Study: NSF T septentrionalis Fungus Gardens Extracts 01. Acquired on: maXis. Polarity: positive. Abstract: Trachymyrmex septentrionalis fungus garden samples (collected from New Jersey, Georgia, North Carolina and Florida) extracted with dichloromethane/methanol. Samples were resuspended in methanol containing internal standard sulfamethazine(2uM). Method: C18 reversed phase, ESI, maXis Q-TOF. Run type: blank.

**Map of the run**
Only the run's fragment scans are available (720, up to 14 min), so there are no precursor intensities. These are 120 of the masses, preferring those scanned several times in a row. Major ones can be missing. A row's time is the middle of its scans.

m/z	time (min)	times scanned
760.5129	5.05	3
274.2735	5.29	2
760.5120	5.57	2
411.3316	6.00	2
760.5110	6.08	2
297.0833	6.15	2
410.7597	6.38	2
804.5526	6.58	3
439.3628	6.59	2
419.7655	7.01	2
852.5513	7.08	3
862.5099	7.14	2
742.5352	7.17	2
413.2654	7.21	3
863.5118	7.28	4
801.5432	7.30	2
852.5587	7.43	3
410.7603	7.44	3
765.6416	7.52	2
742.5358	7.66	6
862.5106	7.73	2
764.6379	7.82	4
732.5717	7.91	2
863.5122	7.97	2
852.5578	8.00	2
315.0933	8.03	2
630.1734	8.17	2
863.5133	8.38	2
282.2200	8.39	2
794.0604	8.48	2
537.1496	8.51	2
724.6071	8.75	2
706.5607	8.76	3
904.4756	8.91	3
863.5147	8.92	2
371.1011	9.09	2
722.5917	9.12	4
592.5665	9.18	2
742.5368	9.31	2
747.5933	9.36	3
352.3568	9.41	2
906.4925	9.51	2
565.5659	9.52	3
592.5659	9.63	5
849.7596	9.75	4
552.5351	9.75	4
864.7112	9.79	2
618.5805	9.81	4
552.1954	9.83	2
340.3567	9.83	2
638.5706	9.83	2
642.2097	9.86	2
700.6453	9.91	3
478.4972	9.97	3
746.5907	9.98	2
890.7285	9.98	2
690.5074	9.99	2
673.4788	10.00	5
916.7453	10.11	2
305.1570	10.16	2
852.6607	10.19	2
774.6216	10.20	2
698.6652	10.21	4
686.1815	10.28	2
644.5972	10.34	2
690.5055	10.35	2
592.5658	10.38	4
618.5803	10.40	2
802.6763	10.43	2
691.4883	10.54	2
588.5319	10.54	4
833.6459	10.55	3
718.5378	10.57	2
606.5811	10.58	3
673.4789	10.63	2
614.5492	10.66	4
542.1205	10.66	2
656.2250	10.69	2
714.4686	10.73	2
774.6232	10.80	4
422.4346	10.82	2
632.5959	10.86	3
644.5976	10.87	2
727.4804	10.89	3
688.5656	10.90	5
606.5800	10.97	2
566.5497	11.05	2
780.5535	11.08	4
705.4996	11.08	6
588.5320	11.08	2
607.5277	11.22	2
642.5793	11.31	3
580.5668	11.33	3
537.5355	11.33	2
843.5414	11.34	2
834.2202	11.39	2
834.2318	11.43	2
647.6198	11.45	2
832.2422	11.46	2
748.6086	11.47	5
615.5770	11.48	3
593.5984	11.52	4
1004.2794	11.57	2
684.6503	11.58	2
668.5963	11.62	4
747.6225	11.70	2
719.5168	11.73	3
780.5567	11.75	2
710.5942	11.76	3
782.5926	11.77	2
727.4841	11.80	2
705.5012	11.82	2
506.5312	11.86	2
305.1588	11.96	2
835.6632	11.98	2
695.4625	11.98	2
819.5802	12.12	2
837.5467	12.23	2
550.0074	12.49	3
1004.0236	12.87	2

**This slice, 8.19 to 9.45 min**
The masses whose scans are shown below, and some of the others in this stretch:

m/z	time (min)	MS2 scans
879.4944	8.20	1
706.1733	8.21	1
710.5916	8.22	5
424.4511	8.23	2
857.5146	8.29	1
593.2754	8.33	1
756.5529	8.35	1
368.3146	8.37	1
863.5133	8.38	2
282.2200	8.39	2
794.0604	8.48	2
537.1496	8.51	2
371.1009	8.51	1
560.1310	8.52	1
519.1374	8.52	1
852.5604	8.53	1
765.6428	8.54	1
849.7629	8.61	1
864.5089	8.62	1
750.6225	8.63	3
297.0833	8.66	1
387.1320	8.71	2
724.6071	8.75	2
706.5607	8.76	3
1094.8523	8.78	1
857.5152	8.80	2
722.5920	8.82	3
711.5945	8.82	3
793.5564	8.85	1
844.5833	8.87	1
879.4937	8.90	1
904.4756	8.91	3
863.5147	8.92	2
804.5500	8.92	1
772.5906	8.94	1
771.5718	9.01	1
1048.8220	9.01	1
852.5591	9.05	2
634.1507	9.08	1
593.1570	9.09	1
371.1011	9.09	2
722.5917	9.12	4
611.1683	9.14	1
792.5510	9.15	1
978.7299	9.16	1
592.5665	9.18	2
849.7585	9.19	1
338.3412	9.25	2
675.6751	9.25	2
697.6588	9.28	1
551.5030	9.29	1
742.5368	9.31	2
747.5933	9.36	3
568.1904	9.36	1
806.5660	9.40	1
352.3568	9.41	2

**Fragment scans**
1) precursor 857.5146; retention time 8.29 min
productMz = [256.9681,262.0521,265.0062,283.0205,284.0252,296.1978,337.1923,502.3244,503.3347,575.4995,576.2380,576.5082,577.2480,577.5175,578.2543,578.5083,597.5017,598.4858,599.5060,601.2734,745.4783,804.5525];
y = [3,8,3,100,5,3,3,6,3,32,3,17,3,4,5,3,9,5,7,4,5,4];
C43H79NaO13P+; most likely C43H79O13P as [M+Na]+. No structure assigned. Confidence 0.92. Class: Glycerophospholipids.
Peak assignments:
  575.4995: C35H68NaO4+

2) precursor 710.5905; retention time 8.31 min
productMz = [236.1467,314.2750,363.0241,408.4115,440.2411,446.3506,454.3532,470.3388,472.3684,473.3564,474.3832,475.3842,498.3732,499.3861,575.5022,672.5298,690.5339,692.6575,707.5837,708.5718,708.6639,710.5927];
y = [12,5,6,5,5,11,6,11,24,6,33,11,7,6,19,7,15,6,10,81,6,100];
Best ion formula, uncertain: C42H80NO7+.

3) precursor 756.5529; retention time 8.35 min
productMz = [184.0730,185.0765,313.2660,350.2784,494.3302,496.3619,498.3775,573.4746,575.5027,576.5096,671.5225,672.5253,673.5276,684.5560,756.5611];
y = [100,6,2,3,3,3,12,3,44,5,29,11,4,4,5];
Fragments are those of a phosphatidylcholine. Mass fits PC 34:3, C42H78NO8P, as [M+H]+.
Peak assignments:
  756.5611: precursor
  576.5096: C33H71NO4P+
  575.5027: C37H67O4+
  184.0730: C5H15NO4P+

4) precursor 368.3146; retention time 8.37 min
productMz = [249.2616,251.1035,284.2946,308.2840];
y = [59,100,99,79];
Ion formula C22H42NO3+; adduct and structure open. A better scan would help confirm this.

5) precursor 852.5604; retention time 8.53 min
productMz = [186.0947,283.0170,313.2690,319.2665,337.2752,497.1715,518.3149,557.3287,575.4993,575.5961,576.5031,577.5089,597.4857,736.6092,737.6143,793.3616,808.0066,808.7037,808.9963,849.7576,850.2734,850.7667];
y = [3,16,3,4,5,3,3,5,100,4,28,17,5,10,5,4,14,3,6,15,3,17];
phosphatidylinositol; PI 34:2; C43H79O13P; [M+NH4]+.
Peak assignments:
  597.4857: C32H70O7P+

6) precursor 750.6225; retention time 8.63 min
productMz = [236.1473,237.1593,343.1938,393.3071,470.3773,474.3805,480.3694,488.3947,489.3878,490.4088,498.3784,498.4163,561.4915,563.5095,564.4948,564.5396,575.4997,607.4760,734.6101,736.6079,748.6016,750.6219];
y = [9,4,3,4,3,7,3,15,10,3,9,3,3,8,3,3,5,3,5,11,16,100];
Best ion formula, uncertain: C45H84NO7+.

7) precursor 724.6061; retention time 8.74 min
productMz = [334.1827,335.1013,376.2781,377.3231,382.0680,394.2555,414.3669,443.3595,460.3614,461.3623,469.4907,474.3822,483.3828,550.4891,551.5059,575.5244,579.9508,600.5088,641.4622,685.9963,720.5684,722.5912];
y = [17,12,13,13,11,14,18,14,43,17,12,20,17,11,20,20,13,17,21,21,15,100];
Best ion formula, uncertain: C43H82NO7+. A better scan would help confirm this.

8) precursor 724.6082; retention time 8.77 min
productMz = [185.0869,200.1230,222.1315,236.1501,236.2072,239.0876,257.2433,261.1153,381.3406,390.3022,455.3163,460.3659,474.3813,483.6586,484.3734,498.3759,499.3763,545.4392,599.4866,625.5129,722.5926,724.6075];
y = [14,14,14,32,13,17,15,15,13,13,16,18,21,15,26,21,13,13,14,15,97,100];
Best ion formula, uncertain: C43H82NO7+.

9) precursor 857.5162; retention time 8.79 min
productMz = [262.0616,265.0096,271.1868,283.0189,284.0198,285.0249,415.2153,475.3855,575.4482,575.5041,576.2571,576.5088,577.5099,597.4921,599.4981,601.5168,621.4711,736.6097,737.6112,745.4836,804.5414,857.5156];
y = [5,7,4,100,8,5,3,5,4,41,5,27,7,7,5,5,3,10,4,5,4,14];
C43H79NaO13P+; most likely C43H79O13P as [M+Na]+. No structure assigned. Confidence 0.77.
Peak assignments:
  857.5156: precursor
  599.4981: C37H68NaO4+
  575.5041: C37H67O4+
  283.0189: C6H13NaO9P+

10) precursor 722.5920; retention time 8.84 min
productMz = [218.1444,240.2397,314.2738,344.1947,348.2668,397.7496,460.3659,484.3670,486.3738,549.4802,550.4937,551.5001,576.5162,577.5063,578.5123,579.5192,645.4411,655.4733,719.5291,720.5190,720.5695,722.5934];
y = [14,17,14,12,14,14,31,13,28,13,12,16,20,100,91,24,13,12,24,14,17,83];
Best ion formula, uncertain: C43H80NO7+.

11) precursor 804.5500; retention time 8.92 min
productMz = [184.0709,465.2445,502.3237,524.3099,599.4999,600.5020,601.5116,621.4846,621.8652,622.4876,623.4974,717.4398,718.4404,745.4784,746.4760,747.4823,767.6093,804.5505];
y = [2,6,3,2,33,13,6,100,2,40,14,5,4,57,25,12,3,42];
Ion formula C44H80NNaO8P+; adduct and structure open. Confidence 0.99.
Peak assignments:
  804.5505: precursor
  746.4760: C40H70NNaO8P+ loss of C4H10
  745.4784: C41H71NaO8P+ loss of C3H9N
  718.4404: C38H66NNaO8P+ loss of C6H14

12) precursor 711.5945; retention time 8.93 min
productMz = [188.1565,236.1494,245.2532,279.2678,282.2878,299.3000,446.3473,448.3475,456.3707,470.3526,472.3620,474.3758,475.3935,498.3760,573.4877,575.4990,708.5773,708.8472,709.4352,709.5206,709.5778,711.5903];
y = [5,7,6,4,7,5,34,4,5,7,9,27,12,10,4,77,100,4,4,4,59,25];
Best ion formula, uncertain: C42H80NO7+. The selected precursor is its M+1 isotope peak.

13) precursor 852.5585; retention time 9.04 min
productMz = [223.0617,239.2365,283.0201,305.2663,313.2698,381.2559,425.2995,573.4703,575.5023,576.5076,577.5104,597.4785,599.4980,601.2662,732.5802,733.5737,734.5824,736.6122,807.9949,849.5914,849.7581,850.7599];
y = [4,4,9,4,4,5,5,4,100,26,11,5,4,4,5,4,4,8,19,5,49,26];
Lipid: PI 34:2 (C43H79O13P, [M+NH4]+).
Peak assignments:
  575.5023: C37H67O4+
  573.4703: C33H65O7+
  283.0201: C8H12O9P+
  239.2365: C16H31O+

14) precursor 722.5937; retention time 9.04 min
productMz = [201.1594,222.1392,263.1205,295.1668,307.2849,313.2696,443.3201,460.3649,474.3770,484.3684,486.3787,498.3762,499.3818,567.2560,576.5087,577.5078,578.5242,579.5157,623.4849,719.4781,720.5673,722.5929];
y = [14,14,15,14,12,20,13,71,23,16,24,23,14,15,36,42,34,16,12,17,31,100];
Best ion formula, uncertain: C43H80NO7+. A better scan would help confirm this.

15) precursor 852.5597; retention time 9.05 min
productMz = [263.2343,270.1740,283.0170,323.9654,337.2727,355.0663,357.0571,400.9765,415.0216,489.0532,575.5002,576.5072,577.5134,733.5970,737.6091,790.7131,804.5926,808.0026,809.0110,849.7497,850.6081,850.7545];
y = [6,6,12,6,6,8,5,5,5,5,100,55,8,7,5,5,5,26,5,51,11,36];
Lipid: PI 34:2 (C43H79O13P, [M+NH4]+).
Peak assignments:
  575.5002: C37H67O4+
  357.0571: C11H18O11P+
  337.2727: C21H37O3+

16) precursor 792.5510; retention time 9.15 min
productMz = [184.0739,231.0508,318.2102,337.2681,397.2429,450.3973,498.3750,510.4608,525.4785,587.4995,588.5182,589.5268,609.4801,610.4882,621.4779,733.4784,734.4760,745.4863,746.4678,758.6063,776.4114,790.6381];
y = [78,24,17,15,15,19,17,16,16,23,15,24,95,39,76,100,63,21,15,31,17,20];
C43H80NNaO8P+; most likely C43H80NO8P as [M+Na]+. No structure assigned. Confidence 0.74. Class: Glycerophospholipids.
Peak assignments:
  734.4760: C39H70NNaO8P+ loss of C4H10
  733.4784: C40H71NaO8P+ loss of C3H9N
  587.4995: C36H68NaO4+

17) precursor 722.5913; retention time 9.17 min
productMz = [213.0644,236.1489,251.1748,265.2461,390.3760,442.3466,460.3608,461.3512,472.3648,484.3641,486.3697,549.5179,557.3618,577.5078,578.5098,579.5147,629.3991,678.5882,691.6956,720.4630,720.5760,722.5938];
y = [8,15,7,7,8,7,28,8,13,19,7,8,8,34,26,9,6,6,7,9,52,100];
Best ion formula, uncertain: C43H80NO7+.

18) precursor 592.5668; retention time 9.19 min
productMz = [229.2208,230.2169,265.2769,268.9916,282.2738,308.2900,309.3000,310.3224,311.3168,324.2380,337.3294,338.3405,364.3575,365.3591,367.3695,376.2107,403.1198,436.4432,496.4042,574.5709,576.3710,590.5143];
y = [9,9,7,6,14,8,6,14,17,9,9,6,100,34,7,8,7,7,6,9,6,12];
A weak lead: Cer 38:2;O2, C38H73NO3, [M+H]+. Confidence 0.57.
Peak assignments:
  364.3575: C24H46NO+
  338.3405: C22H44NO+

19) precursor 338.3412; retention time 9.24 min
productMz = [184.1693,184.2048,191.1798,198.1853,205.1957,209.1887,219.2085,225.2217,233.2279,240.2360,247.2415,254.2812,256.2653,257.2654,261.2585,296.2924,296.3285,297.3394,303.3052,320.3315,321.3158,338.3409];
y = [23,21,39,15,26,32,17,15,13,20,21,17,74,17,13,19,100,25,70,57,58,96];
Ion formula C22H44NO+; adduct and structure open. A better scan would help confirm this.

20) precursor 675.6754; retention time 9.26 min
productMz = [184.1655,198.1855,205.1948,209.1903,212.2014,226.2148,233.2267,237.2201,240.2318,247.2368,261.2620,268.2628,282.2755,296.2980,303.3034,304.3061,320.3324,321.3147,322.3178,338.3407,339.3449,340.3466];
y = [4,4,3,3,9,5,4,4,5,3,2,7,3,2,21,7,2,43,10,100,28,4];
Ion formula C44H87N2O2+; adduct and structure open. Confidence 1.00. Class: Fatty Acyls.
Peak assignments:
  338.3407: C22H44NO+
  321.3147: C22H41O+
  303.3034: C22H39+
  268.2628: C17H34NO+
  240.2318: C15H30NO+
  212.2014: C13H26NO+
  198.1855: C12H24NO+

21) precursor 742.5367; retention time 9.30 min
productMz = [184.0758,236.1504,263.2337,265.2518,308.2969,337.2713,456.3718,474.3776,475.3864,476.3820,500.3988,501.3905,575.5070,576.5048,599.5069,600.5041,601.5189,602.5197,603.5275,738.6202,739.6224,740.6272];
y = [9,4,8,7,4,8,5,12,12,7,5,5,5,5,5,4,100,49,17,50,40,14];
Ion formula C41H77NO8P+; adduct and structure open. Confidence 0.99. Class: Glycerophospholipids.
Peak assignments:
  601.5189: C39H69O4+
  265.2518: C18H33O+
  184.0758: C12H10NO+

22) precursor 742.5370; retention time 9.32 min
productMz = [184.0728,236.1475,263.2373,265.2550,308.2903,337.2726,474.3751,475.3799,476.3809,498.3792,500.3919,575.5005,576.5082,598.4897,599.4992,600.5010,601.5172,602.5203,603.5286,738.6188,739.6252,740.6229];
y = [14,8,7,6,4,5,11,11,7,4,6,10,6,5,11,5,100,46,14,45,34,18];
Ion formula C41H77NO8P+; adduct and structure open. Confidence 0.99. Class: Glycerophospholipids.
Peak assignments:
  601.5172: C39H69O4+
  576.5082: C33H71NO4P+
  575.5005: C37H67O4+
  475.3799: C30H51O4+
  337.2726: C21H37O3+
  263.2373: C18H31O+
  184.0728: C5H15NO4P+

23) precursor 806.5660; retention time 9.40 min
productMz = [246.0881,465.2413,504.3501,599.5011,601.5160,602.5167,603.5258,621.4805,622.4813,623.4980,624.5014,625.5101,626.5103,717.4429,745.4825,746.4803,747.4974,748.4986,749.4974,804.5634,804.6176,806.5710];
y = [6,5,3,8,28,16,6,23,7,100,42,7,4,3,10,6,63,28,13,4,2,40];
Best ion formula, uncertain: C44H82NNaO8P+. Confidence 0.63. Class: Glycerophospholipids.
Peak assignments:
  806.5710: precursor
  749.4974: C40H73NNaO8P+•

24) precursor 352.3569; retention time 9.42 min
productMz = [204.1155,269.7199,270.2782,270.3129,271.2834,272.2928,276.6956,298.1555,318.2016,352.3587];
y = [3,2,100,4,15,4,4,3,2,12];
C23H46NO+; most likely C23H45NO as [M+H]+. No structure assigned. Confidence 0.90.
Peak assignments:
  352.3587: precursor
  270.2782: C17H36NO+ loss of C6H10
Possible structures for C23H45NO [M+H]+ (probability):
  N-cyclohexylheptadecanamide, CCCCCCCCCCCCCCCCC(=O)NC1CCCCC1: 0.25
  CCCCCCCCCCCCCCCC(=O)N(C)C1CCCCC1 (in silico): 0.04
  other: 0.71

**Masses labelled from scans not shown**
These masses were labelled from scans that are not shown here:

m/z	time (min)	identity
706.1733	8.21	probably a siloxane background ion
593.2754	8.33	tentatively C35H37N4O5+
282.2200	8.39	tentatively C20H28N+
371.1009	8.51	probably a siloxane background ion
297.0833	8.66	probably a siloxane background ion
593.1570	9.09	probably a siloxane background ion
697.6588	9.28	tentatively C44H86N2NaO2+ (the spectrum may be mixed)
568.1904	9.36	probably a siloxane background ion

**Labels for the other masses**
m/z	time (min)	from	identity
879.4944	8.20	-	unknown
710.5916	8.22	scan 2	tentatively C42H80NO7+
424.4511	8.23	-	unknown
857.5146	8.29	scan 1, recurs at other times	probably C43H79O13P [M+Na]+ (perhaps background, or a peak's tail)
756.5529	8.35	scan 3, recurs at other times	PC 34:3, C42H78NO8P [M+H]+ (perhaps background, or a peak's tail)
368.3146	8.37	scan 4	probably C22H42NO3+
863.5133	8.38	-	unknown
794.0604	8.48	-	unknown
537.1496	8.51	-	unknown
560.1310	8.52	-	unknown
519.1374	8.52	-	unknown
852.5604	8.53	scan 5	PI 34:2, C43H79O13P [M+NH4]+
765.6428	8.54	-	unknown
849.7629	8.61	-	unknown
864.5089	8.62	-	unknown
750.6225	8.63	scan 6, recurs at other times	tentatively C45H84NO7+ (perhaps background, or a peak's tail)
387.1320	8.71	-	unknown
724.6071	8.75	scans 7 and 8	tentatively C43H82NO7+
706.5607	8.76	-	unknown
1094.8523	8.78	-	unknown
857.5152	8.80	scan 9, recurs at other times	probably C43H79O13P [M+Na]+ (perhaps background, or a peak's tail)
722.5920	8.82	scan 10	tentatively C43H80NO7+
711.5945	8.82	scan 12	perhaps an isotope peak of C42H80NO7+
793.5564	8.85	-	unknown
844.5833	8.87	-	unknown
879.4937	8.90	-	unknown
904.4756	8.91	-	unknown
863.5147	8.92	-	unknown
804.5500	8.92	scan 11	C44H80NNaO8P+
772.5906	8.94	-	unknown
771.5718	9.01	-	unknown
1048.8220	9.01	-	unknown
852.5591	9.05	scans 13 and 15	PI 34:2, C43H79O13P [M+NH4]+
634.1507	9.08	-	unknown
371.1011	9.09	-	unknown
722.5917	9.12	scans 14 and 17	tentatively C43H80NO7+
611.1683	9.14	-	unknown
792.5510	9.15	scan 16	probably C43H80NO8P [M+Na]+
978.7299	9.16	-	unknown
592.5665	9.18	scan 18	tentatively Cer 38:2;O2, C38H73NO3 [M+H]+
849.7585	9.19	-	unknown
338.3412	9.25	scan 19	probably C22H44NO+
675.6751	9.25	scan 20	C44H87N2O2+
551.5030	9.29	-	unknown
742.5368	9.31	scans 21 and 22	C41H77NO8P+
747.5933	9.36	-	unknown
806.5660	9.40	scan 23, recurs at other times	tentatively C44H82NNaO8P+ (perhaps background, or a peak's tail)
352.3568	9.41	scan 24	probably C23H45NO [M+H]+